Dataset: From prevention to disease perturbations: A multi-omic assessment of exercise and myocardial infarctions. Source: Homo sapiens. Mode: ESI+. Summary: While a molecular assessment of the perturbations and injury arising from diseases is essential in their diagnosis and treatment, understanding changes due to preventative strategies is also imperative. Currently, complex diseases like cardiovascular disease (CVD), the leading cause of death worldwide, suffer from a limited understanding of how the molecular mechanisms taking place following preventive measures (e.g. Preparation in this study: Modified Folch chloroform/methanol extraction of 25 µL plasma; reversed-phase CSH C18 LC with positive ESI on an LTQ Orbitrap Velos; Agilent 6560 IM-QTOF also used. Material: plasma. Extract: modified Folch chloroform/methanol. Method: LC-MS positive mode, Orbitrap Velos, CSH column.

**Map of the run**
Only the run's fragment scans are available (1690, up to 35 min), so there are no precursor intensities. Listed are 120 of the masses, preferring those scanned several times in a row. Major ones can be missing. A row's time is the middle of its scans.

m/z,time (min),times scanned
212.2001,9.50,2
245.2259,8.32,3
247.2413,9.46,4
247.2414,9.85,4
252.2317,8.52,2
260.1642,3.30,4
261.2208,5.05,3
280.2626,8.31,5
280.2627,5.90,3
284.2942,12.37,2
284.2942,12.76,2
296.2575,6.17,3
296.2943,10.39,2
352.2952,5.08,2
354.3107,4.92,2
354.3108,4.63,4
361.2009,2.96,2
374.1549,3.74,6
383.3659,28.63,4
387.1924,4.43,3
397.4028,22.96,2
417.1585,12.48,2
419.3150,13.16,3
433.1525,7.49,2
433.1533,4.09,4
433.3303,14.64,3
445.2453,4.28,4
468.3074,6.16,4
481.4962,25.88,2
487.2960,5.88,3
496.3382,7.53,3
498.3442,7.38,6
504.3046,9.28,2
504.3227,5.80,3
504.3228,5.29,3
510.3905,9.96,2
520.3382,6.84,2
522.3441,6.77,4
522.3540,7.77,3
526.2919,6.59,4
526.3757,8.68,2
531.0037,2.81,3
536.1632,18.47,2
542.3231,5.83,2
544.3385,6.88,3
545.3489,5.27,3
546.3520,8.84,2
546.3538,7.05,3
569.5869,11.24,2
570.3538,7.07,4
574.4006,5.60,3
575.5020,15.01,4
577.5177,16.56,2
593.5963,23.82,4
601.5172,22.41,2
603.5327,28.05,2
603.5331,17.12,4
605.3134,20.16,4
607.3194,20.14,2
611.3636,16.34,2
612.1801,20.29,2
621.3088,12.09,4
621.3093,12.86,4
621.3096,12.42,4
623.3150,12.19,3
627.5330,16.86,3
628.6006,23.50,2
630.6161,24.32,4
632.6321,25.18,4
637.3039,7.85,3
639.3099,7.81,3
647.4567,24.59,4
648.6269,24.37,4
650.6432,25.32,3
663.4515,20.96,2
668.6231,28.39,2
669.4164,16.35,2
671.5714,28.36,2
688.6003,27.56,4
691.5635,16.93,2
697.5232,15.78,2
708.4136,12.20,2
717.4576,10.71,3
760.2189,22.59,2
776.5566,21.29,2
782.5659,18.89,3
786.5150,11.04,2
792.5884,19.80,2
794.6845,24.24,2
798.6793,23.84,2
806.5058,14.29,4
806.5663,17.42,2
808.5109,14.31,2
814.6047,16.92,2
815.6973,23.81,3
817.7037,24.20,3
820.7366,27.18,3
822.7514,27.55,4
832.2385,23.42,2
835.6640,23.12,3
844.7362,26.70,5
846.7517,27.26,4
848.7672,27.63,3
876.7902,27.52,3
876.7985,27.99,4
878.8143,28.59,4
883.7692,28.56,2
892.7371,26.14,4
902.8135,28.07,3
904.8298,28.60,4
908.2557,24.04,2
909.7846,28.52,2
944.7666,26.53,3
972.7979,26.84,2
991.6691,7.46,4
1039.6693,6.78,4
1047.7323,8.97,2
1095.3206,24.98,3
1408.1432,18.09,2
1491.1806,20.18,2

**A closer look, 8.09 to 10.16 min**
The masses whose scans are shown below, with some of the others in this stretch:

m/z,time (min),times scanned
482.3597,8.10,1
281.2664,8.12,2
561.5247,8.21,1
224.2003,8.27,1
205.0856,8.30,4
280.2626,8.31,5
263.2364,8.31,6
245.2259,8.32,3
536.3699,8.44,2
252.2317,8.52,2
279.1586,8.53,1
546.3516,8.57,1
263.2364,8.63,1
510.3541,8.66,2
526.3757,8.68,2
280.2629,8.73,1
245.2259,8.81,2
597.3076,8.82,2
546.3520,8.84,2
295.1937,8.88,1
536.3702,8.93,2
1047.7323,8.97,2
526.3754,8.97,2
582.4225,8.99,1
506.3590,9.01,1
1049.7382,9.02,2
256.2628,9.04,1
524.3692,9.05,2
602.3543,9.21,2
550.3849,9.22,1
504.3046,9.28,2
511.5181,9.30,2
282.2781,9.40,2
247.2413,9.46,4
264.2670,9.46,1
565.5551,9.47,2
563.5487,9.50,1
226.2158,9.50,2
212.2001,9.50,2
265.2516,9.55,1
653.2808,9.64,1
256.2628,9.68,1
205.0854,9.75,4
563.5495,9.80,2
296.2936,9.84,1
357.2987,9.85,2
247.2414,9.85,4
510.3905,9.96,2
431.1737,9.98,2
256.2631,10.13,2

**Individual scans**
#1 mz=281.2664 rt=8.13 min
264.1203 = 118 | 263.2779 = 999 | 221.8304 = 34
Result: Ion formula C18H34NO+; adduct and structure open. The selected precursor is its M+1 isotope peak.

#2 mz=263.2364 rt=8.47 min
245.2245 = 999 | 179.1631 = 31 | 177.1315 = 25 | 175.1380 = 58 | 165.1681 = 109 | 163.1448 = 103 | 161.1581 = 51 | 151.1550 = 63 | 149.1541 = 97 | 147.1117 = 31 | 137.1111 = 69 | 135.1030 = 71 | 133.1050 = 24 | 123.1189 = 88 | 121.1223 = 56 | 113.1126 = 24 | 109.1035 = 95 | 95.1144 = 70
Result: Ion C18H31O+, likely [M+H]+ of C18H30O; structure open.

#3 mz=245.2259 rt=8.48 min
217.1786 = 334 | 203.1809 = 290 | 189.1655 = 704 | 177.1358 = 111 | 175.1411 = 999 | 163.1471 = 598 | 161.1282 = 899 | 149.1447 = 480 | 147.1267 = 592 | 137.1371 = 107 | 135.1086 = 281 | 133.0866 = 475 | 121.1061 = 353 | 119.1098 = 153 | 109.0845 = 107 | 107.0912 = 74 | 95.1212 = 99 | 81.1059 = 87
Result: Ion formula C18H29+; adduct and structure open. May be an in-source fragment. Much of the strong signal is not assigned to this ion.

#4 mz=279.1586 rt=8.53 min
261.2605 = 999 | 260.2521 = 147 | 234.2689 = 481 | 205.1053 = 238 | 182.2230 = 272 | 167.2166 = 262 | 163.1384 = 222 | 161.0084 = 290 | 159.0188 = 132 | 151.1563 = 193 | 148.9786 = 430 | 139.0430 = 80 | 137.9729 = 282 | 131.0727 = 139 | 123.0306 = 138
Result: Ion formula C16H23O4+; adduct and structure open. A better scan would help confirm this. Much of the strong signal is not assigned to this ion.

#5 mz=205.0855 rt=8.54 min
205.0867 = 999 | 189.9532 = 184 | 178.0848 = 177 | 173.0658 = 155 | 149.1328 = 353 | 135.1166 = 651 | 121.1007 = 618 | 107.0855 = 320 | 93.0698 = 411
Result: Ion formula C12H13O3+; adduct and structure open.

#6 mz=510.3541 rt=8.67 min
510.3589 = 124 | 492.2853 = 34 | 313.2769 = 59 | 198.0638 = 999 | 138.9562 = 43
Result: Ion formula probably C25H53NO7P+.

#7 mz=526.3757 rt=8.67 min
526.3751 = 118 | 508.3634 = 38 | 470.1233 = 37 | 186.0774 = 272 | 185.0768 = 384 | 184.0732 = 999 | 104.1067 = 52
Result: Ion formula probably C26H55NO7P+. Class: Glycerophospholipids. The selected precursor is its M+2 isotope peak.

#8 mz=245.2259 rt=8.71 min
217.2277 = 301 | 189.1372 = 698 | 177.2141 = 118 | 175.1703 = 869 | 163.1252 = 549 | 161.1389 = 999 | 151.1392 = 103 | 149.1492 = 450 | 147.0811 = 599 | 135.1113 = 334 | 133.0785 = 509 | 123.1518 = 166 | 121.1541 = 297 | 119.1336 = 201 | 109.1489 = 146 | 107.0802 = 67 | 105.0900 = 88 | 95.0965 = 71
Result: Ion formula C18H29+; adduct and structure open. May be an in-source fragment. Much of the strong signal is not assigned to this ion.

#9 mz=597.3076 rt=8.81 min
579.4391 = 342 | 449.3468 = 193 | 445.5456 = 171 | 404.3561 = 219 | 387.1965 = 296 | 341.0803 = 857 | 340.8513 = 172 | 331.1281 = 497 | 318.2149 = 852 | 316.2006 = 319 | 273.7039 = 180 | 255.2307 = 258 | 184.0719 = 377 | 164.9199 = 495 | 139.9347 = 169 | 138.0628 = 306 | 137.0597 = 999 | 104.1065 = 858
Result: By mass alone: 137.0597 C8H9O2+, 104.1065 C5H14NO+. Possible markers: 104.1065 (choline). No formula scored well. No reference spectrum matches.

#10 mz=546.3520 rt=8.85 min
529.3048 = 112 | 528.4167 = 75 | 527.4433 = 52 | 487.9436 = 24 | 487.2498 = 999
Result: Ion formula C26H54NNaO7P+; adduct and structure open. A better scan would help confirm this. Much of the strong signal is not assigned to this ion.

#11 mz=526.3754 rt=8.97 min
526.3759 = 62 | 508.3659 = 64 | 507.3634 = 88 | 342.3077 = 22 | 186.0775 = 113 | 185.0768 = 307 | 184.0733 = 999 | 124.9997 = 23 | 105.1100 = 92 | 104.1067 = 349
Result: Ion formula probably C26H55NO7P+. The selected precursor is its M+2 isotope peak.

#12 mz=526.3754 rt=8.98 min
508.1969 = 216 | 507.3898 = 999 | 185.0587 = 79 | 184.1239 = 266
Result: Ion formula probably C26H55NO7P+. The selected precursor is its M+2 isotope peak.

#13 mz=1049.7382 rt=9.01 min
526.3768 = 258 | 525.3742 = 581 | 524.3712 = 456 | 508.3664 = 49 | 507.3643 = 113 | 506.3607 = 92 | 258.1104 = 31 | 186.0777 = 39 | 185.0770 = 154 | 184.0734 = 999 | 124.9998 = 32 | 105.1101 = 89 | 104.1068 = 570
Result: Ion formula C52H109N2O14P2+; adduct and structure open. The selected precursor is its M+2 isotope peak.

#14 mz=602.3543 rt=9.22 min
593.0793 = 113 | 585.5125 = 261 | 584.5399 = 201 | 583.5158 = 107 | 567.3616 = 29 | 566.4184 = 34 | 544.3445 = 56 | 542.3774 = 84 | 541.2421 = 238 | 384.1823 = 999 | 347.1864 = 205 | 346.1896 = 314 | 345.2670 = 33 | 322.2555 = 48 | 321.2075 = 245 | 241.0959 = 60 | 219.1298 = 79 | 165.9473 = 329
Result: Ion formula C34H49N3NaO5+; adduct and structure open. A better scan would help confirm this.

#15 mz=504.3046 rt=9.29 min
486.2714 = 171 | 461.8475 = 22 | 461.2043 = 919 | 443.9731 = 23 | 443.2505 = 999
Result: Ion formula C23H48NNaO7P+; adduct and structure open. A better scan would help confirm this.

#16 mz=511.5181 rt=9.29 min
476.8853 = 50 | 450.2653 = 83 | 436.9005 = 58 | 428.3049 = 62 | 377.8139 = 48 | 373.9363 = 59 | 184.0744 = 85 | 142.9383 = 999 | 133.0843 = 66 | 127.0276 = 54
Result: Ion formula probably C32H67N2O2+. A better scan would help confirm this. Much of the strong signal is not assigned to this ion.

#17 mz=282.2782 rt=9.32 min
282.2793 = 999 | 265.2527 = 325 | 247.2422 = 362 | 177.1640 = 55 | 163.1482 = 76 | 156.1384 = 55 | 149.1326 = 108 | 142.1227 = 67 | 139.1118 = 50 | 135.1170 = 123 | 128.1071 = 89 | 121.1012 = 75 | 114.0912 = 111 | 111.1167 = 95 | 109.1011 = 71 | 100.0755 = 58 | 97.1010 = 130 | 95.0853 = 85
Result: Tentatively the lipid FA 18:1 amide (C18H35NO, [M+H]+).
Annotated peaks: 95.0853 C7H11+; 97.1010 C7H13+; 100.0755 C5H10NO+; 109.1011 C8H13+; 111.1167 C8H15+; 114.0912 C6H12NO+; 121.1012 C9H13+; 128.1071 C7H14NO+; 135.1170 C10H15+; 139.1118 C9H15O+; 142.1227 C8H16NO+; 149.1326 C11H17+; 156.1384 C9H18NO+; 247.2422 C18H31+ (loss of H2O + NH3); 265.2527 C18H33O+ (loss of NH3); 282.2793 C18H36NO+ (precursor)

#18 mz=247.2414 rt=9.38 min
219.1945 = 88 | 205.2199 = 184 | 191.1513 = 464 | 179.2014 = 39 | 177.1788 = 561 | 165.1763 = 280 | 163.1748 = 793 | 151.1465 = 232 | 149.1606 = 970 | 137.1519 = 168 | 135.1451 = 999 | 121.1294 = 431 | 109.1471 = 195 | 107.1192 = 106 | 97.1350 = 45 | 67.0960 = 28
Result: Ion formula probably C18H31+. A better scan would help confirm this. Much of the strong signal is not assigned to this ion.

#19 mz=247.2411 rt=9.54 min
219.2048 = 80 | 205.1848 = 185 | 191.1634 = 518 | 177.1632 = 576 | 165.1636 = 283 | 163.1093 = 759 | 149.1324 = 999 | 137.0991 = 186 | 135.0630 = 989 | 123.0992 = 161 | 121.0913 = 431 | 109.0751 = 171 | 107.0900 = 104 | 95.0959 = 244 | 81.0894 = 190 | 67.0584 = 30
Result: Ion formula probably C18H31+. May be an in-source fragment. Much of the strong signal is not assigned to this ion.

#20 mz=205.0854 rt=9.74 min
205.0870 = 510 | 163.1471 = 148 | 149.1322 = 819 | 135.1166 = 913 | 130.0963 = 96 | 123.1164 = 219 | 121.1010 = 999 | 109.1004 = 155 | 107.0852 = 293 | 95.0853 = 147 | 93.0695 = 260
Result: Ion formula C12H13O3+; adduct and structure open.

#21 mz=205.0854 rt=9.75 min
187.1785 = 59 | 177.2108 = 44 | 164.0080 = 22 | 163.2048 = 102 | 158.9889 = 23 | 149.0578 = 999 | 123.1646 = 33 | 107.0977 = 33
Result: Ion formula probably C12H13O3+. Much of the strong signal is not assigned to this ion.

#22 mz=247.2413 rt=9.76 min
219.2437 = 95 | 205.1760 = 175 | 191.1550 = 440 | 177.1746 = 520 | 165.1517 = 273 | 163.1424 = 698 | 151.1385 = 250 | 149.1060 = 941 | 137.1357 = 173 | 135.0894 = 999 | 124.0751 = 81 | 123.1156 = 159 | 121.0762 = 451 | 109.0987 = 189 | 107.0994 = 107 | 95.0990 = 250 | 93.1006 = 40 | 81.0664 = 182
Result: Ion formula C18H31+; adduct and structure open. A better scan would help confirm this. Much of the strong signal is not assigned to this ion.

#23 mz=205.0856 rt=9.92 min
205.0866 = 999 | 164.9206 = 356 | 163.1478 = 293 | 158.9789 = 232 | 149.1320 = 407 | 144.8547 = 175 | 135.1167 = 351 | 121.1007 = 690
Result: Ion formula C12H13O3+; adduct and structure open. A better scan would help confirm this.

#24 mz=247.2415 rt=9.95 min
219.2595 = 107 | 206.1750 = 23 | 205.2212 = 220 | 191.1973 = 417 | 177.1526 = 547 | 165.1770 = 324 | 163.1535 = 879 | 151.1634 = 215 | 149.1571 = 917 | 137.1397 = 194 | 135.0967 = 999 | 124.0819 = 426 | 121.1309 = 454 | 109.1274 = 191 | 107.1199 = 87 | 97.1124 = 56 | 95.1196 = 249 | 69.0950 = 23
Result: Ion formula probably C18H31+. A better scan would help confirm this. Much of the strong signal is not assigned to this ion.

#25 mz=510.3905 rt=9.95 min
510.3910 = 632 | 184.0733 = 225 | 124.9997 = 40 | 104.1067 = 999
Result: Probably LPC O-18:0, C26H56NO6P, as [M+H]+.
Annotated peaks: 104.1067 C5H14NO+; 184.0733 C5H15NO4P+; 510.3910 C26H57NO6P+ (precursor)

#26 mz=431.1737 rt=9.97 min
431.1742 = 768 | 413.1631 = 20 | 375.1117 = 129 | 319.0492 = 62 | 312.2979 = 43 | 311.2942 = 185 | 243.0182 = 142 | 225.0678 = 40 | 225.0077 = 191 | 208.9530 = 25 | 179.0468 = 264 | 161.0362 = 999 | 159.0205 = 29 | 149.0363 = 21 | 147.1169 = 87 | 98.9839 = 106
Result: Ion formula probably C20H33O6P2+.
Annotated peaks: 147.1169 C11H15+; 161.0362 C6H10O3P+; 225.0077 C6H11O5P2+; 243.0182 C6H13O6P2+; 319.0492 C12H17O6P2+; 375.1117 C16H25O6P2+ (loss of C4H8); 431.1742 C20H33O6P2+ (precursor)
Chance of each structure for C20H32O6P2 [M+H]+: COP1OCC2(CO1)COP(Oc1ccc(C(C)(C)C)cc1C(C)(C)C)OC2 (in silico) 0.18; not listed 0.82

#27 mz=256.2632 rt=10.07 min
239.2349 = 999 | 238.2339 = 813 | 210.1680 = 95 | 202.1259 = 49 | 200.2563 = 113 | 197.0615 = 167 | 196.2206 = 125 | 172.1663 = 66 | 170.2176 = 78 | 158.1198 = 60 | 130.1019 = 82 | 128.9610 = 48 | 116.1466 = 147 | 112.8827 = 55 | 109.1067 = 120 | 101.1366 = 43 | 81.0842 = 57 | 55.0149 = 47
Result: Ion formula probably C16H34NO+. A better scan would help confirm this.

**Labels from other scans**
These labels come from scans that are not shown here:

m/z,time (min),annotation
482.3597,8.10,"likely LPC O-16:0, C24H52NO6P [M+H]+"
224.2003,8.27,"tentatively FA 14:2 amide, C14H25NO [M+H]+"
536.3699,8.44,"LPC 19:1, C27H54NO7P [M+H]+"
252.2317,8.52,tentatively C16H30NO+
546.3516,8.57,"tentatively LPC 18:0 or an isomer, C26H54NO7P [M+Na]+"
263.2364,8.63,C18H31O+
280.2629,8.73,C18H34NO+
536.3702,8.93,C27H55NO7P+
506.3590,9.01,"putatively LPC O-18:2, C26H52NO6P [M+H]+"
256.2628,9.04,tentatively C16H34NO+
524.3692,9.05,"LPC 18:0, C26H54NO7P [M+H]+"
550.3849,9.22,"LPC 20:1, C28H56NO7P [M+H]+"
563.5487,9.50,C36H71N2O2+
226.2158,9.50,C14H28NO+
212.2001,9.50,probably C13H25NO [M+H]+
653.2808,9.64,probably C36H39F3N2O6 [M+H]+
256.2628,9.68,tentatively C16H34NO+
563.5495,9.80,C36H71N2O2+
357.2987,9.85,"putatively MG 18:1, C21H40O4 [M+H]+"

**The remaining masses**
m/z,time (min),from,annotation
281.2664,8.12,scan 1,perhaps an isotope peak of C18H34NO+
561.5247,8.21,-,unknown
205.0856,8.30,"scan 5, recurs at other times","probably C12H13O3+ (perhaps background, or a peak's tail)"
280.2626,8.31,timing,probably [M+NH4]+ of the molecule that gives 263.2364 (C18H30O)
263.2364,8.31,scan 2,probably C18H30O [M+H]+
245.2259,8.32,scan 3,probably C18H29+ (the spectrum may be mixed)
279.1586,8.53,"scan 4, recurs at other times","probably C16H23O4+ (the spectrum may be mixed) (perhaps background, or a peak's tail)"
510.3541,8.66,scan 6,tentatively C25H53NO7P+
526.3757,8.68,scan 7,perhaps an isotope peak of C26H55NO7P+
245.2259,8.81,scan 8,probably C18H29+ (the spectrum may be mixed)
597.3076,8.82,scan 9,unknown
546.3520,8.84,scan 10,probably C26H54NNaO7P+ (the spectrum may be mixed)
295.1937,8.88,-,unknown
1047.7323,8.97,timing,probably [2M+H]+ of the molecule that gives 524.3692 (LPC 18:0)
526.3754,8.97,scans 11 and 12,perhaps an isotope peak of C26H55NO7P+
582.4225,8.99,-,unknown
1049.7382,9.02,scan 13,perhaps an isotope peak of C52H109N2O14P2+
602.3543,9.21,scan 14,probably C34H49N3NaO5+
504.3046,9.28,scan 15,probably C23H48NNaO7P+
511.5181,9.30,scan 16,tentatively C32H67N2O2+ (the spectrum may be mixed)
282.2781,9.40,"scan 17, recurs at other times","tentatively FA 18:1 amide, C18H35NO [M+H]+, usually a lab contaminant (perhaps background, or a peak's tail)"
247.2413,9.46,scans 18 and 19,tentatively C18H31+ (the spectrum may be mixed)
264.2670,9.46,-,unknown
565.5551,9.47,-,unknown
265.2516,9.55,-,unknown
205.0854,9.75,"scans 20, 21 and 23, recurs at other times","probably C12H13O3+ (perhaps background, or a peak's tail)"
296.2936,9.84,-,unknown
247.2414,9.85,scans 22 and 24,probably C18H31+ (the spectrum may be mixed)
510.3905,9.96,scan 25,"likely LPC O-18:0, C26H56NO6P [M+H]+"
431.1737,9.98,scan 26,tentatively C20H33O6P2+
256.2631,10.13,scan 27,tentatively C16H34NO+

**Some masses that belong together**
- At 8.31 min, 2 masses probably come from one molecule, C18H30O: 263.2364 [M+H]+ and 280.2626 [M+NH4]+.
- At 9.05 min, 2 masses probably come from one molecule, LPC 18:0 (C26H54NO7P): 524.3692 [M+H]+ and 1047.7323 [2M+H]+.